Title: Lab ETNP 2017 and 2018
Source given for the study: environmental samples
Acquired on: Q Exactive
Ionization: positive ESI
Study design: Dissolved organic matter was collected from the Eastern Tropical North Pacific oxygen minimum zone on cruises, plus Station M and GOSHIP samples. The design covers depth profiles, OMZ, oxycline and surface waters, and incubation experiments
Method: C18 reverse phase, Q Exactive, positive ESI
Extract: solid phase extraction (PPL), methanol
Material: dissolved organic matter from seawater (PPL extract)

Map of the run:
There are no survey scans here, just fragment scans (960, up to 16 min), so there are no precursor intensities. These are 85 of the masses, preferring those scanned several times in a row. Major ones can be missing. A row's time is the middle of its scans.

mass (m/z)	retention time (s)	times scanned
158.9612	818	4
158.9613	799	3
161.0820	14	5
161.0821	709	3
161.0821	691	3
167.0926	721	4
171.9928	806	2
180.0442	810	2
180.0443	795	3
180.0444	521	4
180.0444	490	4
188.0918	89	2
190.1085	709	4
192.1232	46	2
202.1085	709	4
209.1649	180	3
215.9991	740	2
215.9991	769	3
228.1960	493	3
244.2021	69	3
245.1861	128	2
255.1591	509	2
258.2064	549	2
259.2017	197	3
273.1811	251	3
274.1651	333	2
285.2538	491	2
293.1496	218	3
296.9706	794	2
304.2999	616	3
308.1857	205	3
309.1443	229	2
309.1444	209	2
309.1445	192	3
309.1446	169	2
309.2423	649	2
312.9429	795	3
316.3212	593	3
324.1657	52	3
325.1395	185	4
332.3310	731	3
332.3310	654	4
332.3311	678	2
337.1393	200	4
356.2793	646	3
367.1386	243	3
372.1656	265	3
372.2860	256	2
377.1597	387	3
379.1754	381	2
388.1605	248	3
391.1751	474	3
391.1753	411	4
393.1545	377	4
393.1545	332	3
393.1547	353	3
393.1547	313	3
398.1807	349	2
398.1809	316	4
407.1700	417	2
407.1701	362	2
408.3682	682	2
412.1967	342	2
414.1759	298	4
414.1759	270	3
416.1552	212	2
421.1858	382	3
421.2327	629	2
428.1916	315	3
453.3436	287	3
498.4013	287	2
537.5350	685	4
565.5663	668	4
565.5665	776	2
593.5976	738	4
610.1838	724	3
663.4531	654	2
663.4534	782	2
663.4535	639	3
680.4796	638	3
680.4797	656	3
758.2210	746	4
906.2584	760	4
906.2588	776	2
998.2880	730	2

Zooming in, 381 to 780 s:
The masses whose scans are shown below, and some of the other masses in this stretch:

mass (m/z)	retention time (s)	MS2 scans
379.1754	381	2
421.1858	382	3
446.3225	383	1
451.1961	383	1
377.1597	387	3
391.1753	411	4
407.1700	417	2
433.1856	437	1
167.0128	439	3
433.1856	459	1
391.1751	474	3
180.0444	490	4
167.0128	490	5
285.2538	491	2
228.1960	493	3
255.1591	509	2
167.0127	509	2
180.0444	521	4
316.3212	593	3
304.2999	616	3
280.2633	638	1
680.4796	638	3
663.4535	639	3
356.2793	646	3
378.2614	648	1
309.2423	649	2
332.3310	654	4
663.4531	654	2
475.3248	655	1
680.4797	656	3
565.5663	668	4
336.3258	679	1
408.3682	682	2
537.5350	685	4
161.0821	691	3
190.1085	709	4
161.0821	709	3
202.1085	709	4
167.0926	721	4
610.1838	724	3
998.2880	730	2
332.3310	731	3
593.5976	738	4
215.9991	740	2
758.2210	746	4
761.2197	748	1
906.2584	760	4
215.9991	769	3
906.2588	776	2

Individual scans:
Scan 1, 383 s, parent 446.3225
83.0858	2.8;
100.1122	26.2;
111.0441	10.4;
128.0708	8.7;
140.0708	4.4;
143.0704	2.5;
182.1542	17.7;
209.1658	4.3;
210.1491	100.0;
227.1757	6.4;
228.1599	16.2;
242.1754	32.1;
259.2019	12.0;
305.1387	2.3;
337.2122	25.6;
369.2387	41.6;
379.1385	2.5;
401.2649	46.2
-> Precursor loses C2H7N to 401.2649. Low-mass fragments fit 128.0708 C6H10NO2+, 111.0441 C6H7O2+, 100.1122 C6H14N+. Tentative formulas, best first: C22H44N3O6+, score 0.13. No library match.

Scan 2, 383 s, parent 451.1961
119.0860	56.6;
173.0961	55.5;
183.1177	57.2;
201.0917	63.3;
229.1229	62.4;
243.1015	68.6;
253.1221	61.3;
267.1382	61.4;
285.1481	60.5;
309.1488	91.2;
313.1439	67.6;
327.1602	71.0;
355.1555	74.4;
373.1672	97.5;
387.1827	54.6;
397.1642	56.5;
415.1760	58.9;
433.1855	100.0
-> C23H31O9+; most likely C23H30O9 as [M+H]+. No structure assigned.
Peak formulas, by exact mass: 433.1855 C23H29O8+ (H2O lost); 415.1760 C23H27O7+ (2 H2O lost); 397.1642 C23H25O6+ (3 H2O lost); 355.1555 C21H23O5+; 327.1602 C20H23O4+ (C3H8O5 lost); 313.1439 C19H21O4+ (C4H10O5 lost); 309.1488 C20H21O3+; 285.1481 C18H21O3+ (C5H10O6 lost); 267.1382 C18H19O2+ (C5H12O7 lost); 253.1221 C17H17O2+ (C6H14O7 lost); 243.1015 C15H15O3+; 229.1229 C15H17O2+; 201.0917 C13H13O2+; 183.1177 C14H15+; 173.0961 C12H13O+; 119.0860 C9H11+

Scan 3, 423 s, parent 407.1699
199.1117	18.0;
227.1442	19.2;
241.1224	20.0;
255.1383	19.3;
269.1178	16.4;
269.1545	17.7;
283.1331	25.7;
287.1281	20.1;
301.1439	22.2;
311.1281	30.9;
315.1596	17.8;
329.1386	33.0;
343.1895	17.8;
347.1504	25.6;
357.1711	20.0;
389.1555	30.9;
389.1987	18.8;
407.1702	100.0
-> C21H27O8+; most likely C21H26O8 as [M+H]+. No structure assigned.
Peak formulas, by exact mass: 407.1702 C21H27O8+ (precursor); 329.1386 C19H21O5+ (C2H6O3 lost); 315.1596 C19H23O4+ (C2H4O4 lost); 311.1281 C19H19O4+; 301.1439 C18H21O4+ (C3H6O4 lost); 287.1281 C17H19O4+ (C4H8O4 lost); 283.1331 C18H19O3+ (C3H8O5 lost); 269.1545 C18H21O2+ (C3H6O6 lost); 269.1178 C17H17O3+ (C4H10O5 lost); 255.1383 C17H19O2+ (C4H8O6 lost); 241.1224 C16H17O2+ (C5H10O6 lost); 227.1442 C16H19O+ (C5H8O7 lost); 199.1117 C14H15O+
Structure candidates for C21H26O8 [M+H]+, most likely first: Ailantinol A, COC(=O)C(C)C1CC(=O)OC2CC3C(C)=CC(=O)C(O)C3(C)C3C(=O)OCC213 0.15; COC(=O)C12OC1CCC1C3(C)CC(C4=CC(=O)OC4O)OC(=O)C3CCC12C 0.03; other 0.82

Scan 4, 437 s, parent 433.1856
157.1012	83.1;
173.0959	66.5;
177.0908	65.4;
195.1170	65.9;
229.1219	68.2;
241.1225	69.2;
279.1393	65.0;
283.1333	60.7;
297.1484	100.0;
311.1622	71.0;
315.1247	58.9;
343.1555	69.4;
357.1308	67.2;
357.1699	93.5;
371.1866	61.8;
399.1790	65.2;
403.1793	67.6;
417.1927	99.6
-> C23H29O8+; most likely C23H28O8 as [M+H]+. No structure assigned.
Peak formulas, by exact mass: 371.1866 C22H27O5+ (CH2O3 lost); 357.1699 C21H25O5+ (C2H4O3 lost); 343.1555 C20H23O5+ (C3H6O3 lost); 297.1484 C19H21O3+ (C4H8O5 lost); 283.1333 C18H19O3+ (C5H10O5 lost); 241.1225 C16H17O2+ (C7H12O6 lost); 229.1219 C15H17O2+; 195.1170 C15H15+; 177.0908 C11H13O2+; 173.0959 C12H13O+; 157.1012 C12H13+
Structure candidates for C23H28O8 [M+H]+, most likely first: Salvinorin A, COC(=O)C1CC(OC(C)=O)C(=O)C2C1(C)CCC1C(=O)OC(c3ccoc3)CC12C 0.44; CCOC(=O)OC1C2(C(C)C)OC2C2OC23C2(C)CCC4=C(COC4=O)C2CC2OC213 0.04; other 0.52

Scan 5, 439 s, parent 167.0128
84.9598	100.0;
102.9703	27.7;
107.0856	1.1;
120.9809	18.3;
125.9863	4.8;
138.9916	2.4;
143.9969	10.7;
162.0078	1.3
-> Likely inorganic or metal-containing ion.

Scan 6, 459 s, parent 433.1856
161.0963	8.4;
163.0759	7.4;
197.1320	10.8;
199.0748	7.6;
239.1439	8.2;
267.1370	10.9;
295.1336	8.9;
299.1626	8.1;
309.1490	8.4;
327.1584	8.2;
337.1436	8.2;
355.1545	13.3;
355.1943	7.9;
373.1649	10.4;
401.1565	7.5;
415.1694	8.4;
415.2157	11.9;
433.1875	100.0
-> Likely Salvinorin A, COC(=O)C1CC(OC(C)=O)C(=O)C2C1(C)CCC1C(=O)OC(c3ccoc3)CC12C or a close isomer (C23H28O8, [M+H]+).
Peak formulas, by exact mass: 433.1875 C23H29O8+ (precursor); 373.1649 C21H25O6+ (C2H4O2 lost); 355.1545 C21H23O5+ (C2H6O3 lost); 337.1436 C21H21O4+; 327.1584 C20H23O4+ (C3H6O4 lost); 309.1490 C20H21O3+ (C3H8O5 lost); 295.1336 C19H19O3+ (C4H10O5 lost); 239.1439 C17H19O+ (C6H10O7 lost); 199.0748 C13H11O2+; 197.1320 C15H17+; 163.0759 C10H11O2+; 161.0963 C11H13O+
Structure candidates for C23H28O8 [M+H]+, most likely first: Salvinorin A, COC(=O)C1CC(OC(C)=O)C(=O)C2C1(C)CCC1C(=O)OC(c3ccoc3)CC12C 0.44; COC(=O)C1c2ccoc2CC2C1C(OC(C)=O)C1OC3CC(C)(C)C1(O3)C2(C)C=O 0.05; COCC1OC(=O)C2=COC3C(=O)C4C5CCC(=O)C5(C)CC(OC(C)=O)C4C1(C)C23 0.04; sethukarailide, C=C(C)C1CCC2(O)C(=O)OC(CC(C)=Cc3cc(C(=O)OC)c(o3)C1)C2OC(C)=O 0.04; COC1=C(C=O)C2CC(=O)OC3CC4C(C)CC(OC(C)=O)C(=O)C4(C)C(C1=O)C32C (in silico) 0.03; other 0.40

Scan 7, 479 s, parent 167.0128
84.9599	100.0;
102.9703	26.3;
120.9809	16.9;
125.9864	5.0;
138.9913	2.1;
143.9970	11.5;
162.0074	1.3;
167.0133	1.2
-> Likely inorganic or metal-containing ion.

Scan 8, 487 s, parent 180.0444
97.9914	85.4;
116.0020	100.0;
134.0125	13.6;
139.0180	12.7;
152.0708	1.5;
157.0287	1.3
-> Reads as calcium adduct ion (CaC6H10N3O+).

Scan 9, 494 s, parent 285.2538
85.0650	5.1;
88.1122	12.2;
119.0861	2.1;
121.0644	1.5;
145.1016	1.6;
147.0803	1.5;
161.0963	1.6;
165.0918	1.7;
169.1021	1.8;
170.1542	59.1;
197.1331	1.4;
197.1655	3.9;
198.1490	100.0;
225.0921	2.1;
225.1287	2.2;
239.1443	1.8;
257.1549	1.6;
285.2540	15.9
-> [M+H]+ of C16H32N2O2; best candidate, uncertain: N,N'-dipentylhexanediamide, CCCCCNC(=O)CCCCC(=O)NCCCCC. Likely class: Fatty Acyls.
Peak formulas, by exact mass: 285.2540 C16H33N2O2+ (precursor); 198.1490 C11H20NO2+ (C5H13N lost); 170.1542 C10H20NO+ (C6H13NO lost); 88.1122 C5H14N+ (C11H19NO2 lost); 85.0650 C5H9O+
Structure candidates for C16H32N2O2 [M+H]+, most likely first: N,N'-dipentylhexanediamide, CCCCCNC(=O)CCCCC(=O)NCCCCC 0.58; N,N'-bis(3-methylbutyl)hexanediamide, CC(C)CCNC(=O)CCCCC(=O)NCCC(C)C 0.06; other 0.36

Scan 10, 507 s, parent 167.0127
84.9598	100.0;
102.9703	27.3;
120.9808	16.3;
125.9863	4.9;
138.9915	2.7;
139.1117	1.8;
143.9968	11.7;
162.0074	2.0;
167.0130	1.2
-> Likely inorganic or metal-containing ion.

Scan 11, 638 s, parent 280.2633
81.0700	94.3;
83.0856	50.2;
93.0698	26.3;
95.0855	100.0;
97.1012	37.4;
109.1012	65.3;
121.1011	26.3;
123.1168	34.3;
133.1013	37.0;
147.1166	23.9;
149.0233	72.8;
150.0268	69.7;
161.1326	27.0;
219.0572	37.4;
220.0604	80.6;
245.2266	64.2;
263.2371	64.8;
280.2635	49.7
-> Probably FA 18:2 amide, C18H33NO, as [M+H]+.
Peak formulas, by exact mass: 280.2635 C18H34NO+ (precursor); 263.2371 C18H31O+ (NH3 lost); 245.2266 C18H29+ (H2O + NH3 lost); 147.1166 C11H15+; 133.1013 C10H13+; 123.1168 C9H15+ (C9H19NO lost); 121.1011 C9H13+ (C9H21NO lost); 109.1012 C8H13+ (C10H21NO lost); 97.1012 C7H13+ (C11H21NO lost); 95.0855 C7H11+ (C11H23NO lost); 93.0698 C7H9+ (C11H25NO lost); 83.0856 C6H11+ (C12H23NO lost); 81.0700 C6H9+ (C12H25NO lost)

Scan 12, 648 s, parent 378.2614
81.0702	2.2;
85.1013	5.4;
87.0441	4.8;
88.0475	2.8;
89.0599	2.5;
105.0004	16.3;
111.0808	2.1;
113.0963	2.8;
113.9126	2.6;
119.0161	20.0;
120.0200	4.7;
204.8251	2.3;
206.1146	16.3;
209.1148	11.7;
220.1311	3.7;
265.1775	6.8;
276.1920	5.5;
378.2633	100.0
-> Composition C20H37NNaO4+; not identified further. Another ion of the same compound would help confirm this.
Peak formulas, by exact mass: 378.2633 C20H37NNaO4+ (precursor); 265.1775 C14H26NaO3+ (C6H11NO lost); 220.1311 C11H19NNaO2+ (C9H18O2 lost); 209.1148 C10H18NaO3+ (C10H19NO lost); 206.1146 C10H17NNaO2+ (C10H20O2 lost); 113.0963 C7H13O+; 111.0808 C7H11O+; 87.0441 C4H7O2+; 85.1013 C6H13+; 81.0702 C6H9+

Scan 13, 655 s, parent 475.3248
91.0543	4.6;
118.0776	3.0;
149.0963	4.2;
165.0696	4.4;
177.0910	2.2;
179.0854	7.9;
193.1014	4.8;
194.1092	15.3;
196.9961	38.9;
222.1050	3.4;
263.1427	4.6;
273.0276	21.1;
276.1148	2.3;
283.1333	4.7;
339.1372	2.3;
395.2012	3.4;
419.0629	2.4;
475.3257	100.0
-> Low-mass fragments fit 149.0963 C10H13O+, 91.0543 C7H7+. No formula scored well. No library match.

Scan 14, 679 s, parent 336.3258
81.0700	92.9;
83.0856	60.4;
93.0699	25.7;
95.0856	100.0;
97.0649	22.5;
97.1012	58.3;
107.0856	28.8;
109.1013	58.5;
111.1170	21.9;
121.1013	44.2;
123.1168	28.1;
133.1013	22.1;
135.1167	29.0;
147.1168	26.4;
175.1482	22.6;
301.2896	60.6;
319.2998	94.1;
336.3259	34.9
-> A weak lead: FA 22:2 amide, C22H41NO, [M+H]+.
Peak formulas, by exact mass: 336.3259 C22H42NO+ (precursor); 319.2998 C22H39O+ (NH3 lost); 301.2896 C22H37+ (H2O + NH3 lost); 175.1482 C13H19+; 147.1168 C11H15+; 135.1167 C10H15+; 133.1013 C10H13+; 123.1168 C9H15+; 121.1013 C9H13+; 111.1170 C8H15+; 109.1013 C8H13+; 107.0856 C8H11+; 97.1012 C7H13+; 97.0649 C6H9O+; 95.0856 C7H11+; 93.0699 C7H9+; 83.0856 C6H11+; 81.0700 C6H9+

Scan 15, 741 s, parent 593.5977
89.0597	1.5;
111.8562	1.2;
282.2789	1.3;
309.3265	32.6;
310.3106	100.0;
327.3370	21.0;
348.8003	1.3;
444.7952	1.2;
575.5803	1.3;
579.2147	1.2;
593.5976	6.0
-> Likely CCCCCCCCCCCCCCCCCC(=O)NCCNC(=O)CCCCCCCCCCCCCCCCC or a close isomer (C38H76N2O2, [M+H]+). Likely class: Fatty Acyls.
Peak formulas, by exact mass: 593.5976 C38H77N2O2+ (precursor); 327.3370 C20H43N2O+; 310.3106 C20H40NO+; 309.3265 C20H41N2+

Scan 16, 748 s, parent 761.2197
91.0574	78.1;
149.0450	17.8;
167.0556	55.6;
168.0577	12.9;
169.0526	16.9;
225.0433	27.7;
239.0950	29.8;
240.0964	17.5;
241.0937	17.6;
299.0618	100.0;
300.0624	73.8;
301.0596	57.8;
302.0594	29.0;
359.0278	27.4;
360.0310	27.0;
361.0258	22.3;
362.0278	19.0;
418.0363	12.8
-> Low-mass fragments fit 149.0450 C5H9O5+. No formula scored well. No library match.

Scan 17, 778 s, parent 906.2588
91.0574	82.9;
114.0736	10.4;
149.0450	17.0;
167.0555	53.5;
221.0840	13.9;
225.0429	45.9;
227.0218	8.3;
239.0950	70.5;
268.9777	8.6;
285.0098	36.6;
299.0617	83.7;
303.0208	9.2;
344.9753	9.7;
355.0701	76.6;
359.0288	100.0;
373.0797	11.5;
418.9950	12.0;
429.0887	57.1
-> Likely siloxane background ion.

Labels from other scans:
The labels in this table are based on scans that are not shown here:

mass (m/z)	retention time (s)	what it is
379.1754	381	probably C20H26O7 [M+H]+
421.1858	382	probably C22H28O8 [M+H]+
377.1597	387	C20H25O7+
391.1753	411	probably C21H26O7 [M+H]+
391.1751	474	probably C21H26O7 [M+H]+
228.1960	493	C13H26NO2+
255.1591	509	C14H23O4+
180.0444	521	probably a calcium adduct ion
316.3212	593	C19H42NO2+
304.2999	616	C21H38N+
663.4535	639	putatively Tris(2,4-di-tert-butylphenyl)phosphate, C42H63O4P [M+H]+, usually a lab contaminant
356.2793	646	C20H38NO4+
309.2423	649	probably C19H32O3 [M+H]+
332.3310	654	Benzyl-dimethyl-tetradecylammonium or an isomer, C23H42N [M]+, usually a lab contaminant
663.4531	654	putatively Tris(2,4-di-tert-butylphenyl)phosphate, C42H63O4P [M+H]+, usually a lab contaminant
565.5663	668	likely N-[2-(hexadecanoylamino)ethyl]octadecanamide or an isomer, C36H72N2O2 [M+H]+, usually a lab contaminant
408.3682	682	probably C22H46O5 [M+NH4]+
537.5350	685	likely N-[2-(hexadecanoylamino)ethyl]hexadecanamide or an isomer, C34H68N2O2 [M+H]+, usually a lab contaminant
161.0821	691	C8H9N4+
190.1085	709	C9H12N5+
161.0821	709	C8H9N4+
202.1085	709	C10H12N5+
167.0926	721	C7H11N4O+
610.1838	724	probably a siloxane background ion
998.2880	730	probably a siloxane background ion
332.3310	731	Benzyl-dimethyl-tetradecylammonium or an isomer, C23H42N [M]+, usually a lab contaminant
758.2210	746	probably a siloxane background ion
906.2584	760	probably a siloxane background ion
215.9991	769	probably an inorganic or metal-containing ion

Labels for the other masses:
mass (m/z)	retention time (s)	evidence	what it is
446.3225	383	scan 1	unknown
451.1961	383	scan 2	probably C23H30O9 [M+H]+
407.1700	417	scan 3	probably C21H26O8 [M+H]+
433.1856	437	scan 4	probably C23H28O8 [M+H]+
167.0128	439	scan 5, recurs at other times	probably an inorganic or metal-containing ion (perhaps background, or a peak's tail)
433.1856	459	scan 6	likely Salvinorin A or an isomer, C23H28O8 [M+H]+
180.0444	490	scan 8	probably a calcium adduct ion
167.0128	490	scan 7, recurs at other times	probably an inorganic or metal-containing ion (perhaps background, or a peak's tail)
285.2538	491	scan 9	tentatively N,N'-dipentylhexanediamide, C16H32N2O2 [M+H]+, usually a lab contaminant
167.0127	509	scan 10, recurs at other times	probably an inorganic or metal-containing ion (perhaps background, or a peak's tail)
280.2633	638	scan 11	likely FA 18:2 amide, C18H33NO [M+H]+
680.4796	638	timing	probably [M+NH4]+ of the molecule that gives 663.4535 (putatively Tris(2,4-di-tert-butylphenyl)phosphate), usually a lab contaminant
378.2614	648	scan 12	probably C20H37NNaO4+
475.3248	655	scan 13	unknown
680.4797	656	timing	probably [M+NH4]+ of the molecule that gives 663.4531 (putatively Tris(2,4-di-tert-butylphenyl)phosphate), usually a lab contaminant
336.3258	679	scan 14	tentatively FA 22:2 amide, C22H41NO [M+H]+, usually a lab contaminant
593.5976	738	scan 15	likely CCCCCCCCCCCCCCCCCC(=O)NCCNC(=O)CCCCCCCCCCCCCCCCC or an isomer, C38H76N2O2 [M+H]+, usually a lab contaminant
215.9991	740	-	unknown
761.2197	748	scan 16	unknown
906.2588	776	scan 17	probably a siloxane background ion

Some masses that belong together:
- At 639 s, 2 masses probably come from one molecule, putatively Tris(2,4-di-tert-butylphenyl)phosphate (C42H63O4P), usually a lab contaminant: 663.4535 [M+H]+ and 680.4796 [M+NH4]+.
- At 654 s, 2 masses probably come from one molecule, putatively Tris(2,4-di-tert-butylphenyl)phosphate (C42H63O4P), usually a lab contaminant: 663.4531 [M+H]+ and 680.4797 [M+NH4]+.